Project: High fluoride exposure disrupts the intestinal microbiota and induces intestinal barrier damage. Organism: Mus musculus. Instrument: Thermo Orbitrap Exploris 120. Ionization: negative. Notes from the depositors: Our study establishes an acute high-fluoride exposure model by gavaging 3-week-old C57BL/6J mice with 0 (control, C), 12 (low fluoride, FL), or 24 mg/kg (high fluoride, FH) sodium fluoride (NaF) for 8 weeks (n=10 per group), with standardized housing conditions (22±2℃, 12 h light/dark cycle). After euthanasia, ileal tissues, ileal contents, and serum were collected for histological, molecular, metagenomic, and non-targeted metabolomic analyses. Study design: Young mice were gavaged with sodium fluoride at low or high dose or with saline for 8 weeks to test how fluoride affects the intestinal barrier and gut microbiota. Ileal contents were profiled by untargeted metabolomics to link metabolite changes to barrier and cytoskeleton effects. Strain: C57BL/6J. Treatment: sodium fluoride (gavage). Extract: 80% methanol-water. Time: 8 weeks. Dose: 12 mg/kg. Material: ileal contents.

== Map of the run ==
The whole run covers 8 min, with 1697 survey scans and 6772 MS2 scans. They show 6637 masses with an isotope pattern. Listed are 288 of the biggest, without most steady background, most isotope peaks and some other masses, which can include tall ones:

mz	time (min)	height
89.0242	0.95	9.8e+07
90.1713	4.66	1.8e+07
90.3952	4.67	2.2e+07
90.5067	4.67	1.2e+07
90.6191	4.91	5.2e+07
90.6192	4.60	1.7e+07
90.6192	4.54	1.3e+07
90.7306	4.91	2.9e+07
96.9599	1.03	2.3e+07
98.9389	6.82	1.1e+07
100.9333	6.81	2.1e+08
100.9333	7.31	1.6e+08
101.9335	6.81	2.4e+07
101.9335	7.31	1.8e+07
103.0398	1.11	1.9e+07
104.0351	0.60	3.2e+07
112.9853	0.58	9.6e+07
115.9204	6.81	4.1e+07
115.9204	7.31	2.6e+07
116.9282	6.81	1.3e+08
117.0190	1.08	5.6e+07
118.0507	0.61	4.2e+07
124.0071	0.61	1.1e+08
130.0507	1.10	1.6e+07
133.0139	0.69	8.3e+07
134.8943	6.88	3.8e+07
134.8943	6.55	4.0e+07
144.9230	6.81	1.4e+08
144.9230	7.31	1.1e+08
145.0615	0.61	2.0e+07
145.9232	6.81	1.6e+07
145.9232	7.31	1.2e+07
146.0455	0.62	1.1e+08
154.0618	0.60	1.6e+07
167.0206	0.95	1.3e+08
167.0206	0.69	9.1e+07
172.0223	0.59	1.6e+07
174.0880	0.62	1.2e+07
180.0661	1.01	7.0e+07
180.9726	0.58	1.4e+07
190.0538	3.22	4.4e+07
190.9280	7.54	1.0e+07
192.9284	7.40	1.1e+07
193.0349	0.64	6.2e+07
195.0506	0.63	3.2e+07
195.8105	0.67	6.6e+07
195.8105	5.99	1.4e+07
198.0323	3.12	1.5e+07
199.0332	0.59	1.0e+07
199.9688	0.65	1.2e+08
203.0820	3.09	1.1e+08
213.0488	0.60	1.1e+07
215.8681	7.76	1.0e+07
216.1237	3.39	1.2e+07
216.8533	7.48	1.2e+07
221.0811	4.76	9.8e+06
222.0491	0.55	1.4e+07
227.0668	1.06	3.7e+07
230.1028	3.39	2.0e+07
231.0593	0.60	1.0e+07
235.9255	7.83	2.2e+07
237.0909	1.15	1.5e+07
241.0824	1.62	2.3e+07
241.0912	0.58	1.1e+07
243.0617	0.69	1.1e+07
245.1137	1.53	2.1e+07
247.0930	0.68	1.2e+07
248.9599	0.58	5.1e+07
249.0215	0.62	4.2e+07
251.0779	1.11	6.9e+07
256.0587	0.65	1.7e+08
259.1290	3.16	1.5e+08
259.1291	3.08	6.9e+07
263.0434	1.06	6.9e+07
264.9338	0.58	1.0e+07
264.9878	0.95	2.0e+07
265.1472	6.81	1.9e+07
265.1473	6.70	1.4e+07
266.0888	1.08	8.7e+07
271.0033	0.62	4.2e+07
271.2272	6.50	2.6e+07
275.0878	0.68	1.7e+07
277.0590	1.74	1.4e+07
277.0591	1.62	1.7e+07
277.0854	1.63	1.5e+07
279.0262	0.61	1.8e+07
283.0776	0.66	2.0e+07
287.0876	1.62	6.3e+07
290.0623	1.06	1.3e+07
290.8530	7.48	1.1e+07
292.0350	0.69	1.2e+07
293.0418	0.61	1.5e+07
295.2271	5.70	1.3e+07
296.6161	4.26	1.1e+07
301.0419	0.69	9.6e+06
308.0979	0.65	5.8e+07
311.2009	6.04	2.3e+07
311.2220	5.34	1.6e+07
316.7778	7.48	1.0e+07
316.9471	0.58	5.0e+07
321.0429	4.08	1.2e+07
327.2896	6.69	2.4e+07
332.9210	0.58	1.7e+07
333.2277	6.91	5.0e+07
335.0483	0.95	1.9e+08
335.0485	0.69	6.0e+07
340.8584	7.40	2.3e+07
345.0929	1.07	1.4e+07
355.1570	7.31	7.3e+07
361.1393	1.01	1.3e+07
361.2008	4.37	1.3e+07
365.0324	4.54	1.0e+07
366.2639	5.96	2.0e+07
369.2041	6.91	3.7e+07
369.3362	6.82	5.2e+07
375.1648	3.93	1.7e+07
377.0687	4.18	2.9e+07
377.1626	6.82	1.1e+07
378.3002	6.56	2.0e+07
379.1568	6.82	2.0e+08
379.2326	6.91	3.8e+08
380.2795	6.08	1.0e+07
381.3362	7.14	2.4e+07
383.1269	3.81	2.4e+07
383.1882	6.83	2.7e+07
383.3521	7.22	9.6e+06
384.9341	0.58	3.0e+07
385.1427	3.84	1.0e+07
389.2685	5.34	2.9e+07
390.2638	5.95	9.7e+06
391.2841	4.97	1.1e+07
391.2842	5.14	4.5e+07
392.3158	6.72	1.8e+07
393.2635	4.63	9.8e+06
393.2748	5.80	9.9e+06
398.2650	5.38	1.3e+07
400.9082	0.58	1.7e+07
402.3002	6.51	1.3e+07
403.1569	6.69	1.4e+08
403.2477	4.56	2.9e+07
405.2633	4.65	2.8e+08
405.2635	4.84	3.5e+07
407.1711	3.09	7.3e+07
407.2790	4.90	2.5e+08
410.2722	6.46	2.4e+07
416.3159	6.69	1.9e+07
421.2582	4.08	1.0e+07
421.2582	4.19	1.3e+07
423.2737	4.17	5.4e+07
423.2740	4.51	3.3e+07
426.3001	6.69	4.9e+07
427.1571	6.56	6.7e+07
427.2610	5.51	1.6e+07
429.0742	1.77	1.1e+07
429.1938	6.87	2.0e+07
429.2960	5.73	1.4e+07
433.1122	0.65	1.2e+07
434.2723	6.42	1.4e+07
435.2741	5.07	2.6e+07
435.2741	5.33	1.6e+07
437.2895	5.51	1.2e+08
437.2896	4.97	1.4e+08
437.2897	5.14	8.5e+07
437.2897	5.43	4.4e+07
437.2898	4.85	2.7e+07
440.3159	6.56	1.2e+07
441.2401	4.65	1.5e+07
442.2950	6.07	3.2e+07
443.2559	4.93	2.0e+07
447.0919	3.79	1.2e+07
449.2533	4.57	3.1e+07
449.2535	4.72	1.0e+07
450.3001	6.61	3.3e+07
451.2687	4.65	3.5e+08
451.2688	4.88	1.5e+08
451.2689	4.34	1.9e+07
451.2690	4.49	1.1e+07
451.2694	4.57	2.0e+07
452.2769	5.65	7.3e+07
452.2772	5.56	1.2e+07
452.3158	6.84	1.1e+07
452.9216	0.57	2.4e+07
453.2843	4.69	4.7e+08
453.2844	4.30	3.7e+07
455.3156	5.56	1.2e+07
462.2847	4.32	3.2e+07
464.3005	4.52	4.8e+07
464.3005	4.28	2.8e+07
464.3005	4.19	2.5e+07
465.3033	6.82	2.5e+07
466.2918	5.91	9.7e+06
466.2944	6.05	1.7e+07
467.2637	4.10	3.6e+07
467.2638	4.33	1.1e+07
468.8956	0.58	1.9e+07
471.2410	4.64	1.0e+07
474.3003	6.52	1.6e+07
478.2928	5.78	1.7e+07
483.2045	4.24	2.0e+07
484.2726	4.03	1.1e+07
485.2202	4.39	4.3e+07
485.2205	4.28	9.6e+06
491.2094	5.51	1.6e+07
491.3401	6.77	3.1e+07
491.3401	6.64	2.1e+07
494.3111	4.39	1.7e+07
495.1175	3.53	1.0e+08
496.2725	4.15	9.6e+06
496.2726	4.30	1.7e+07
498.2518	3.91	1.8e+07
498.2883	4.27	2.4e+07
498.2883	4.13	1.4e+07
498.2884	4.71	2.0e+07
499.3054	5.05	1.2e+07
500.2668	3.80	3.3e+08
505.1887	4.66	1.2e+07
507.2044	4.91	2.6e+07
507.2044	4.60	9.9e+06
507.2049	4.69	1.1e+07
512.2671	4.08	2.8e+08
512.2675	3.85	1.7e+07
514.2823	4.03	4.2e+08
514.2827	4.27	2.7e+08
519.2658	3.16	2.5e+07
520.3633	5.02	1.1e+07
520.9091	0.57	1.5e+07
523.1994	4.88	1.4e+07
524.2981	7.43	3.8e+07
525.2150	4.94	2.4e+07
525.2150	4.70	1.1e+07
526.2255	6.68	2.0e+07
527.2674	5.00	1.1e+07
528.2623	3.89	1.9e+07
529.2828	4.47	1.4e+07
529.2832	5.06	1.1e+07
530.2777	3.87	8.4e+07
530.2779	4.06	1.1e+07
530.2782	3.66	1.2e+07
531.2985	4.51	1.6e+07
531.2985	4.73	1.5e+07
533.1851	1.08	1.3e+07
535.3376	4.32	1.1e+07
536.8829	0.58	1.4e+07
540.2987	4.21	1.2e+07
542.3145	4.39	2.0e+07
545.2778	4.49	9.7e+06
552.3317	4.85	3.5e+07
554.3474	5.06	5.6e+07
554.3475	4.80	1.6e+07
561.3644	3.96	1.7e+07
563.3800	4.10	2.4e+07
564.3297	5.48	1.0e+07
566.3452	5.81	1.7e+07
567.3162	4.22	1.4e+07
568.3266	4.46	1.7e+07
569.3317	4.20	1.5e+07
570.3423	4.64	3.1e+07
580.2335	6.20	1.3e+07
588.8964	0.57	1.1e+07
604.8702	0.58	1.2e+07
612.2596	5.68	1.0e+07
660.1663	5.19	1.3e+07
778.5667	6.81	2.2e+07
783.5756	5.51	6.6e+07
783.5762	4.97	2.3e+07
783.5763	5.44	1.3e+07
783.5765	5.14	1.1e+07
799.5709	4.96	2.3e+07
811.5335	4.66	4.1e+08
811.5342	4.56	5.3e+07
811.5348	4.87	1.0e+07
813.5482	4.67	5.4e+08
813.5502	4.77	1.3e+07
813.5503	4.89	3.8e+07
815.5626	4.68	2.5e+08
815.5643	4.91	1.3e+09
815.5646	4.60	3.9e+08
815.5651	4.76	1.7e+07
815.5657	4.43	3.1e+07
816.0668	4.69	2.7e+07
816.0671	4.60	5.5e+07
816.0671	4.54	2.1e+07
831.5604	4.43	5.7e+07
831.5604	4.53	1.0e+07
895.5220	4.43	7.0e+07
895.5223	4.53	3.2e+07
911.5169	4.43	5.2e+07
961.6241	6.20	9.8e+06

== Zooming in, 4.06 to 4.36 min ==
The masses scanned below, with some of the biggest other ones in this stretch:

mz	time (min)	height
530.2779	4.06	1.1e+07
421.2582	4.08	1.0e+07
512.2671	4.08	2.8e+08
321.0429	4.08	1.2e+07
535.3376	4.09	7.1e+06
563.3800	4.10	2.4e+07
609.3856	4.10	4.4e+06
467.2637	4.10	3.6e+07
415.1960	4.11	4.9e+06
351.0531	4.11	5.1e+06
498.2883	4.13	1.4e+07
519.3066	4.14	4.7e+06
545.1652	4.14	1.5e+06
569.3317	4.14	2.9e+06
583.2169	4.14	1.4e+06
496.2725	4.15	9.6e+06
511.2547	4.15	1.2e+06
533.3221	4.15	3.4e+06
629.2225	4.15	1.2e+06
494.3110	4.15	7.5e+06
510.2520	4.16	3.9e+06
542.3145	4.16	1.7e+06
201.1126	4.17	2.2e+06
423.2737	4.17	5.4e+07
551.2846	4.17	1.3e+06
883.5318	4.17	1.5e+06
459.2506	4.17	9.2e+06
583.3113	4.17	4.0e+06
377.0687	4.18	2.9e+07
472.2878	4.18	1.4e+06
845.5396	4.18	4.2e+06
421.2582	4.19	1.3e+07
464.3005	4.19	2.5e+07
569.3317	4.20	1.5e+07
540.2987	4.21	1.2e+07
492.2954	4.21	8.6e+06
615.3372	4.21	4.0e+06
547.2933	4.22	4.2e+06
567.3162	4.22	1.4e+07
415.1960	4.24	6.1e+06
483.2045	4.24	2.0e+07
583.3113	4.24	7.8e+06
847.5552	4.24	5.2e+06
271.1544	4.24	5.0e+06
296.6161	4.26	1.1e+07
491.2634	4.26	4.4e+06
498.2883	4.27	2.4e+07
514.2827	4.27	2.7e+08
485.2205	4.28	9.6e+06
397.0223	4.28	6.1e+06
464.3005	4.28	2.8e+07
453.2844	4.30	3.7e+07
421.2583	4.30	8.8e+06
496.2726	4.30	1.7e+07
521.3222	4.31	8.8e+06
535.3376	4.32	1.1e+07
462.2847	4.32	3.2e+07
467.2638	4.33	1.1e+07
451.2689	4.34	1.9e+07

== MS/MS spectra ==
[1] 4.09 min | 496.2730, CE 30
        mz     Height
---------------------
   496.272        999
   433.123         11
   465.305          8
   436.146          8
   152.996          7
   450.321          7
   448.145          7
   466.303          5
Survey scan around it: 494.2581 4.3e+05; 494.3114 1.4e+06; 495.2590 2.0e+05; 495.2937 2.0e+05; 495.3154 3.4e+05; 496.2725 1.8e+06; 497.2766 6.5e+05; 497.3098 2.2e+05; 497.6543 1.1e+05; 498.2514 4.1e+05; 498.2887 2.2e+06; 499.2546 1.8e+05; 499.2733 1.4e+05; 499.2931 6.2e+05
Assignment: Best ion formula, uncertain: C26H42NO6S-. Another ion of the same compound would help confirm this.

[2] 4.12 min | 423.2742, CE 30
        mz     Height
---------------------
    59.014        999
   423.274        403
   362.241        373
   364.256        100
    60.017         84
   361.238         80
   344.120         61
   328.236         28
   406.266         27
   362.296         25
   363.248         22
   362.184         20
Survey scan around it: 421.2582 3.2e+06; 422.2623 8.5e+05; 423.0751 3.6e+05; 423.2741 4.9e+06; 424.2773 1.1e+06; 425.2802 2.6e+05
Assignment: Best ion formula, uncertain: C24H39O6-.
Peak formulas, by exact mass:
  423.274 precursor
  361.238 C22H33O4- (loss of C2H6O2)
  59.014 C2H3O2-

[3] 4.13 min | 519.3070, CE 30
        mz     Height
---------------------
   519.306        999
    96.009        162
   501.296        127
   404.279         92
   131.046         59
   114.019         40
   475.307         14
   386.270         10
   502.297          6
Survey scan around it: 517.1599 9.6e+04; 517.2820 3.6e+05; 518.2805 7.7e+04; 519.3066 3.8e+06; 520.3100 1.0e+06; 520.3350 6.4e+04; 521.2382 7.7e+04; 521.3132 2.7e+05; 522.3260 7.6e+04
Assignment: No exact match. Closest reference: Asn-UDCA, CC(CCC(=O)NC(CC(N)=O)C(=O)O)C1CCC2C3C(O)CC4CC(O)CCC4(C)C3CCC12C ([M-H]- 505.3283), shifted by +13.9793 (+O -H2). Ion C28H43N2O7-, neutral C28H44N2O7. Treat the relationship as a lead only.
Peak formulas, by exact mass:
  519.306 precursor
  501.296 C28H41N2O6- (loss of H2O)
  404.279 C24H38NO4-
  131.046 C4H7N2O3-
  114.019 C4H4NO3-
  96.009 C4H2NO2-

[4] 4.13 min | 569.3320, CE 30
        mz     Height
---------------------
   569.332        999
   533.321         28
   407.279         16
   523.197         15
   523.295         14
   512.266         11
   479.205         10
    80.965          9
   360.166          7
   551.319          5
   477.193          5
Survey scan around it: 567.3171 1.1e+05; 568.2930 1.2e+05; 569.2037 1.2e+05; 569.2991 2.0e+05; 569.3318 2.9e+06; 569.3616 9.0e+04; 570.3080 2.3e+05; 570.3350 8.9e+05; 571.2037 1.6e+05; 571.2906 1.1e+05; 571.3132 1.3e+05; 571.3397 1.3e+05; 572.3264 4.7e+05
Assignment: Best ion formula, uncertain: C30H49O10-. This scan alone may not settle the call.

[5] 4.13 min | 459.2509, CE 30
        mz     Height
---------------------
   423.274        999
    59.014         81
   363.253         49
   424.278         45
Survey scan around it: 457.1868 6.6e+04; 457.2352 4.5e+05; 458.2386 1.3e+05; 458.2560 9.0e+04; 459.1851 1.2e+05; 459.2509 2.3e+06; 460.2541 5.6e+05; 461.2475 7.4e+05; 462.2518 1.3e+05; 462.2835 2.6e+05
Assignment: Likely formula C24H40O6 ([M+Cl]-, ion C24H40ClO6-). Likely class: Steroids and steroid derivatives.
Peak formulas, by exact mass:
  423.274 C24H39O6- (loss of HCl)
  363.253 C22H35O4- (loss of C2H5ClO2)
  59.014 C2H3O2-

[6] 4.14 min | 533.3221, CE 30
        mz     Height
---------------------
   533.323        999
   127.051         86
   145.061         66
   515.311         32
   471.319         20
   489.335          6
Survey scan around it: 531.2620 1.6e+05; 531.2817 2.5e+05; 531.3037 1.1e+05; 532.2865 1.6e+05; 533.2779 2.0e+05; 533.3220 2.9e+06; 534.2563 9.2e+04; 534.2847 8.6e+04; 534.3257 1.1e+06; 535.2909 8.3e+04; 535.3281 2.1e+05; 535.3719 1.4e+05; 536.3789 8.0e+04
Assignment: Likely formula C29H46N2O7 ([M-H]-, ion C29H45N2O7-). Likely class: Steroids and steroid derivatives.
Peak formulas, by exact mass:
  533.323 precursor
  515.311 C29H43N2O6- (loss of H2O)
  145.061 C5H9N2O3-
  127.051 C5H7N2O2-

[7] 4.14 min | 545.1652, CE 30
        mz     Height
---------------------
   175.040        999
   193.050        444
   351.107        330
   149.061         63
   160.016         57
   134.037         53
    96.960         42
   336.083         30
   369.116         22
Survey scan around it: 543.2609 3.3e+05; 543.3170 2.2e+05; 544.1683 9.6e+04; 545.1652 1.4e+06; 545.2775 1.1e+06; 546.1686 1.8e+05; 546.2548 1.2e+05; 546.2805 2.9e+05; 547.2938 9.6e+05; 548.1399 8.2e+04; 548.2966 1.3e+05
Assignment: Best ion formula, uncertain: C27H29O12-.
Peak formulas, by exact mass:
  351.107 C17H19O8-
  193.050 C10H9O4-
  175.040 C10H7O3-
  149.061 C9H9O2-

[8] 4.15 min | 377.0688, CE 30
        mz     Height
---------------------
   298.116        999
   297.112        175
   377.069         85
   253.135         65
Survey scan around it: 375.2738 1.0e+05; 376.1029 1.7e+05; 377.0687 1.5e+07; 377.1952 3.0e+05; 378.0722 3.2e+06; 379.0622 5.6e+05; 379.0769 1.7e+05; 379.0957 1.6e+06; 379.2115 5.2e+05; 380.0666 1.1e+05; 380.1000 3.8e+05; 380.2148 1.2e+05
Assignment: The ion is C18H17O7S-. This scan alone may not settle the call. Some main peaks are unassigned, so the spectrum may be mixed.

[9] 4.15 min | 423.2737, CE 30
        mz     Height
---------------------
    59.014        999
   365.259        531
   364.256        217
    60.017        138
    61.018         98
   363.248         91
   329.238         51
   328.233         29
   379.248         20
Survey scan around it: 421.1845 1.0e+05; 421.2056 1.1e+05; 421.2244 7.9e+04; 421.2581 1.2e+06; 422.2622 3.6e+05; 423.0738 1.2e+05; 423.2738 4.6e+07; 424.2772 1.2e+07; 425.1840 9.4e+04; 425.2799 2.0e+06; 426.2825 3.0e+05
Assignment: Comes out with scan 5, and together they fit one molecule, C24H40O6, as [M+Cl]- there and [M-H]- here. That would make the ion C24H39O6-.
Peak formulas, by exact mass:
  59.014 C2H3O2-

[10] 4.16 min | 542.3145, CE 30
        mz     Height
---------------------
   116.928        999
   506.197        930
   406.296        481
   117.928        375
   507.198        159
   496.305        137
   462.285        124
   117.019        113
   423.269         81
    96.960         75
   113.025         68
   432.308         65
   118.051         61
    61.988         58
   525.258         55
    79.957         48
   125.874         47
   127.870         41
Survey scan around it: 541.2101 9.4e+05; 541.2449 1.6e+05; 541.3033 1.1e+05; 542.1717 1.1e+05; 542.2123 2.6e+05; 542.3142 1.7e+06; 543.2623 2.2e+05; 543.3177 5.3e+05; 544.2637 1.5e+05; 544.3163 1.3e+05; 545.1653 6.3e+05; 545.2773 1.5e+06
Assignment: The ion is C28H48NO7S-. This scan alone may not settle the call. Some main peaks are unassigned, so the spectrum may be mixed.

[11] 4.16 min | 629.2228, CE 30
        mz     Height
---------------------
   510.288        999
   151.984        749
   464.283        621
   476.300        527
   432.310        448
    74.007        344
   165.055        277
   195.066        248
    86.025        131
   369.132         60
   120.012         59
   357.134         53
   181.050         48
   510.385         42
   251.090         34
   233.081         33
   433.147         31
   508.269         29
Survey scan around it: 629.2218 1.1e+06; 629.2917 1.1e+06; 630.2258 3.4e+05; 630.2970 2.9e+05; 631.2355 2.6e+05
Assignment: The ion is C32H37O13-. Another ion of the same compound would help confirm this. Some main peaks are unassigned, so the spectrum may be mixed. The spectrum may be mixed.

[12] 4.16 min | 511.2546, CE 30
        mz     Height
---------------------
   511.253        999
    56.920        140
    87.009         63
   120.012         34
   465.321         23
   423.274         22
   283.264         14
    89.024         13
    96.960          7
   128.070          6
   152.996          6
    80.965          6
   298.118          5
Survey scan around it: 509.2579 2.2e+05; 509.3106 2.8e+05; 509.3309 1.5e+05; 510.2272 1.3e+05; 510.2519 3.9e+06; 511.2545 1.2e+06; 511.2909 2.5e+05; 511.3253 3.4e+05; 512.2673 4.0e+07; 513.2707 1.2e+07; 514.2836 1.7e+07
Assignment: Not annotated.

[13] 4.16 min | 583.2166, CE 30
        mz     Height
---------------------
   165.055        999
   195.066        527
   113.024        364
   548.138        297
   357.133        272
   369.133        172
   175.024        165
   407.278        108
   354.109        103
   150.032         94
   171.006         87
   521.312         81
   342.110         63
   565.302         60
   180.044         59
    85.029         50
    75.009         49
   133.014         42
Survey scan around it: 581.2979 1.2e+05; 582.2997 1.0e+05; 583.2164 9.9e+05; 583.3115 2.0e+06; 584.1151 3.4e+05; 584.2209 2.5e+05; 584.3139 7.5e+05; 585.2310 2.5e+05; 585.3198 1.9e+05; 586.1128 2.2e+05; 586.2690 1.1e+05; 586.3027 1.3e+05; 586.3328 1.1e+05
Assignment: [M-H]- of C31H36O11; a weak lead is buddlenol B, COc1cc(C(O)C(CO)Oc2c(OC)cc(C3Oc4c(OC)cc(C=CCO)cc4C3CO)cc2OC)ccc1O or something close to it. This scan alone may not settle the call. The spectrum may be mixed.
Candidates for C31H36O11 [M-H]-, with the chance of each:
  buddlenol B, COc1cc(C(O)C(CO)Oc2c(OC)cc(C3Oc4c(OC)cc(C=CCO)cc4C3CO)cc2OC)ccc1O, p=31%
  Ficusesquilignan A, COc1cc(C(O)C(CO)Oc2ccc(C3OCC4C(c5cc(OC)c(O)c(OC)c5)OCC34)cc2OC)ccc1O, p=3%
  none of these, p=66%
Peak formulas, by exact mass:
  369.133 C21H21O6-
  357.133 C20H21O6-
  354.109 C20H18O6-•
  195.066 C10H11O4-
  175.024 C6H7O6-
  165.055 C9H9O3-
  133.014 C4H5O5-
  113.024 C5H5O3-
  85.029 C4H5O2-
  75.009 C2H3O3-

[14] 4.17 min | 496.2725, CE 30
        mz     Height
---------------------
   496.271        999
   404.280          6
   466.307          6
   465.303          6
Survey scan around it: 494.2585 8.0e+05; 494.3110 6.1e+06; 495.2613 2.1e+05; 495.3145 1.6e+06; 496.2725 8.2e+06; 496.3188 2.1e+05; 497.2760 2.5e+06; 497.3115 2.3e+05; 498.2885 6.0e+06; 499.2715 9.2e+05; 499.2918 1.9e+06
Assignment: Best ion formula, uncertain: C26H42NO6S-. Another ion of the same compound would help confirm this.

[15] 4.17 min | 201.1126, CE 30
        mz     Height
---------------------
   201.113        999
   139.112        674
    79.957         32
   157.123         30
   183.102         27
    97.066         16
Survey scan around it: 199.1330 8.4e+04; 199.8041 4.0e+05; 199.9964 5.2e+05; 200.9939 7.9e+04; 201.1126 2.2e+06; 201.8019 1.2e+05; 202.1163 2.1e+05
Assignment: Likely formula C10H18O4 ([M-H]-, ion C10H17O4-). Likely class: Fatty Acyls.
Peak formulas, by exact mass:
  201.113 precursor
  157.123 C9H17O2- (loss of CO2)
  139.112 C9H15O- (loss of CH2O3)

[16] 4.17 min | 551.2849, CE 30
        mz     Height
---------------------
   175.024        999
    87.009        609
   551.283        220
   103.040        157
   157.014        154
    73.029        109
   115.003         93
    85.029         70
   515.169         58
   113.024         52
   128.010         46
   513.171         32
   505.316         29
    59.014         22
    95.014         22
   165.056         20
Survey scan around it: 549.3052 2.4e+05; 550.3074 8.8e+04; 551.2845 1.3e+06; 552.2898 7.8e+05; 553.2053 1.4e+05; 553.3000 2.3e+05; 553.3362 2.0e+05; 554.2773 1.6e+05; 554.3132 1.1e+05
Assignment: Best ion formula, uncertain: C29H43O10-.
Peak formulas, by exact mass:
  551.283 precursor
  175.024 C6H7O6-
  157.014 C6H5O5-
  115.003 C4H3O4-
  113.024 C5H5O3-
  103.040 C4H7O3-
  87.009 C3H3O3-
  85.029 C4H5O2-
  73.029 C3H5O2-

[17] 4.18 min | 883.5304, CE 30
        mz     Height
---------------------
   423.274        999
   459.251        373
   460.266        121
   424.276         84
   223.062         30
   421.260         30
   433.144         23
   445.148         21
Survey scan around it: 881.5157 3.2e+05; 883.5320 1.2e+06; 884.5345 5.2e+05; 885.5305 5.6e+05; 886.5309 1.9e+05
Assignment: Best ion formula, uncertain: C48H80ClO12-. Another ion of the same compound would help confirm this.
Peak formulas, by exact mass:
  460.266 C23H40O9-•
  459.251 C24H40ClO6-
  423.274 C24H39O6-

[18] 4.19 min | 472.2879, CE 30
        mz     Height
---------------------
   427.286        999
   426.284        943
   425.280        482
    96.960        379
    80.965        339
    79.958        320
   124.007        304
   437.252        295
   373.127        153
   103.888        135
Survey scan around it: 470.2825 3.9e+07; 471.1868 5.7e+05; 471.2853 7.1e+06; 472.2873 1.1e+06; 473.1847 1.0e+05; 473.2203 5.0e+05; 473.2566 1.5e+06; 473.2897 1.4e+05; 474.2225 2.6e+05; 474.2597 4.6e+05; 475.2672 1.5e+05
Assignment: Neutral losses: H2O + NH3 to 437.252, CH2O2 to 426.284.

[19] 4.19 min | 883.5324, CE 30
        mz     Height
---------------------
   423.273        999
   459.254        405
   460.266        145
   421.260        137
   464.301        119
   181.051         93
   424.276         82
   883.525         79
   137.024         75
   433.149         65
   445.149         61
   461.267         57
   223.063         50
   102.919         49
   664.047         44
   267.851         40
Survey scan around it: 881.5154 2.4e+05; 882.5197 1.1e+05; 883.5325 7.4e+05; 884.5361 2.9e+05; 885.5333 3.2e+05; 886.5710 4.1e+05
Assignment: Best ion formula, uncertain: C48H80ClO12-. Another ion of the same compound would help confirm this.
Peak formulas, by exact mass:
  883.525 precursor
  461.267 C24H42ClO6-
  460.266 C23H40O9-•
  459.254 C30H35O4-
  445.149 C23H25O9-
  433.149 C22H25O9-
  423.273 C24H39O6-
  421.260 C24H37O6-
  181.051 C9H9O4-
  137.024 C7H5O3-

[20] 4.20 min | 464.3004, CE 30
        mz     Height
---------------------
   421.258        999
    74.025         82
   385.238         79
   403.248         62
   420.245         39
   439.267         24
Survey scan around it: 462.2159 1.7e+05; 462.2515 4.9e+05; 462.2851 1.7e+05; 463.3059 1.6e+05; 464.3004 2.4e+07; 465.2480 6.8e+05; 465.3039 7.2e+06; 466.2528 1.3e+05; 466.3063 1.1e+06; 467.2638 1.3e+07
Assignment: Best ion formula, uncertain: C26H42NO6-. Likely class: Steroids and steroid derivatives.
Peak formulas, by exact mass:
  421.258 C24H37O6- (loss of C2H5N)
  403.248 C24H35O5- (loss of C2H7NO)
  385.238 C24H33O4-
  74.025 C2H4NO2-

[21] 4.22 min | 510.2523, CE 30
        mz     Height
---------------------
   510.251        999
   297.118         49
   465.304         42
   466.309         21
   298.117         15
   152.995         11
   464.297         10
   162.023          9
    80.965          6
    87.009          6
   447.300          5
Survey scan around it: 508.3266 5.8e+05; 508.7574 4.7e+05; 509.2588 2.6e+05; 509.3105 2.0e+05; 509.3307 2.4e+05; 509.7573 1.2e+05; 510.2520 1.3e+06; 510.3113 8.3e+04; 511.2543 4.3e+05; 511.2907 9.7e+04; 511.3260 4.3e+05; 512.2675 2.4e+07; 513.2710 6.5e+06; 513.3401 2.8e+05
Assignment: Best ion formula, uncertain: C26H40NO7S-. Another ion of the same compound would help confirm this.

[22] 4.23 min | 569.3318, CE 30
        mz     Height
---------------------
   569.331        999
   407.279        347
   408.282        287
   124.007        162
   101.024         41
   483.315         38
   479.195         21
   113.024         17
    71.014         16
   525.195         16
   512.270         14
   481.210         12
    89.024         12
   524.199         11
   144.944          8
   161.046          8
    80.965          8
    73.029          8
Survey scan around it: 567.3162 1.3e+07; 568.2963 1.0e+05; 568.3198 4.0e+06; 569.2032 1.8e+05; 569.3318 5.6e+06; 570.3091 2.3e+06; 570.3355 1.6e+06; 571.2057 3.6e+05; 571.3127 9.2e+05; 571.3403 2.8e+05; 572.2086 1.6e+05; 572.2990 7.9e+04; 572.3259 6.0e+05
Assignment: Best ion formula, uncertain: C30H49O10-. This scan alone may not settle the call.

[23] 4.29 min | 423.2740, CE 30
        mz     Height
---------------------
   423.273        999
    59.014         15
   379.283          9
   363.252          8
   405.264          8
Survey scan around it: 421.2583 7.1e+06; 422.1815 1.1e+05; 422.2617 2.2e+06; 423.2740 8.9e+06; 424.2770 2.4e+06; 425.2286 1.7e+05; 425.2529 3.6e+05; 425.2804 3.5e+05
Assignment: Elutes with scan 5, and the two masses fit one molecule, C24H40O6, as [M+Cl]- there and [M-H]- here. The ion is then C24H39O6-.
Peak formulas, by exact mass:
  423.273 precursor
  405.264 C24H37O5- (loss of H2O)
  379.283 C23H39O4- (loss of CO2)
  363.252 C22H35O4- (loss of C2H4O2)
  59.014 C2H3O2-

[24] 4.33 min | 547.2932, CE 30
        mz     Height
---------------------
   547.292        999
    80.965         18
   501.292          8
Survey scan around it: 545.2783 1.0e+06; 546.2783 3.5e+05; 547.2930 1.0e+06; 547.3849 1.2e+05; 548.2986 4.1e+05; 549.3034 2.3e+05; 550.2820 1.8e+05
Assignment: Best ion formula, uncertain: C27H49O7P2-. This scan alone may not settle the call.

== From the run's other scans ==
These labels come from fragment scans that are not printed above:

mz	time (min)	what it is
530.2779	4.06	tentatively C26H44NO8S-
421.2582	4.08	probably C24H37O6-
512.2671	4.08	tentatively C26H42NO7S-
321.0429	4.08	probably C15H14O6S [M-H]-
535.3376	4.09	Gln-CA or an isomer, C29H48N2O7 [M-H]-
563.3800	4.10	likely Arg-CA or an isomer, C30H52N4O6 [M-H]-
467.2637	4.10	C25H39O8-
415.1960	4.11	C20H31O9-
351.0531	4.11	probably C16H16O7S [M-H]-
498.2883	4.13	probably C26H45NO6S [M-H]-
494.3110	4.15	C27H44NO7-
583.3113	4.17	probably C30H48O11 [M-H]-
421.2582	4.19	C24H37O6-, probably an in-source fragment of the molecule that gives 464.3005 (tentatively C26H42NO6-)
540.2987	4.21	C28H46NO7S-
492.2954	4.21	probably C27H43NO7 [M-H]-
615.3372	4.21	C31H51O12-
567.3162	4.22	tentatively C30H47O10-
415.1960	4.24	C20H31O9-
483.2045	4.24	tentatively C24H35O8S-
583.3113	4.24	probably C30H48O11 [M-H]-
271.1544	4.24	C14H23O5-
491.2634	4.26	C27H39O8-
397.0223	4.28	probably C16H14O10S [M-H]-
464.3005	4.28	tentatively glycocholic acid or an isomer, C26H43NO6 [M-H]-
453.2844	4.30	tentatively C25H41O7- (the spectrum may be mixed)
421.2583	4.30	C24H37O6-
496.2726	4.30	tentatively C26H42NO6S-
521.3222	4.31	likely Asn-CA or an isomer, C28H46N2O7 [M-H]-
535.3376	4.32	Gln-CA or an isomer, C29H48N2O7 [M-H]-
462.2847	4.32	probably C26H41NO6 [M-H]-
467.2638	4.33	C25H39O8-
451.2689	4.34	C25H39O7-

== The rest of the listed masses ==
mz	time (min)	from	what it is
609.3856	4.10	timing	probably [M+HCOO]- of the molecule that gives 563.3800 (likely Arg-CA or an isomer)
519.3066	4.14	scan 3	probably C28H44N2O7 [M-H]-
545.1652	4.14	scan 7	tentatively C27H29O12-
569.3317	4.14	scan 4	tentatively C30H49O10-
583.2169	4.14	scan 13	tentatively buddlenol B or an isomer, C31H36O11 [M-H]- (the spectrum may be mixed)
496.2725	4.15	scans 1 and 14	tentatively C26H42NO6S-
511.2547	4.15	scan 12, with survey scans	probably an isotope peak of 510.2520
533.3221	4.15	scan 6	probably C29H46N2O7 [M-H]-
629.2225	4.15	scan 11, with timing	probably [M+HCOO]- of the molecule that gives 583.2169 (tentatively buddlenol B or an isomer)
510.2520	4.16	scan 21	tentatively C26H40NO7S-
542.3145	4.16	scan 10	probably C28H48NO7S- (the spectrum may be mixed)
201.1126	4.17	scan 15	probably C10H18O4 [M-H]-
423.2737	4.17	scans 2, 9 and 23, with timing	probably [M-H]- of the molecule that gives 459.2506 (C24H40O6)
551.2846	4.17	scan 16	tentatively C29H43O10-
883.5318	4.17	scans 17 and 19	tentatively C48H80ClO12-
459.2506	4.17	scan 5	probably C24H40O6 [M+Cl]-
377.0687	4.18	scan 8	probably C18H17O7S- (the spectrum may be mixed)
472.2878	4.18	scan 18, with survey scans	probably an isotope peak of 469.2791
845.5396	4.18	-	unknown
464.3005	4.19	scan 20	tentatively C26H42NO6-
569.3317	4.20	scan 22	tentatively C30H49O10-
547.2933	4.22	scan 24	tentatively C27H49O7P2-
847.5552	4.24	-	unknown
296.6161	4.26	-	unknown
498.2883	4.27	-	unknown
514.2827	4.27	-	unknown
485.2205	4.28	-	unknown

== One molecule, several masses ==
- At 4.10 min, 2 masses probably come from one molecule, likely Arg-CA or an isomer (C30H52N4O6): 563.3800 [M-H]- and 609.3856 [M+HCOO]-.
- At 4.14 min, 2 masses probably come from one molecule, tentatively buddlenol B or an isomer (C31H36O11): 583.2169 [M-H]- and 629.2225 [M+HCOO]-.
- At 4.17 min, 2 masses probably come from one molecule, C24H40O6: 459.2506 [M+Cl]- and 423.2737 [M-H]-.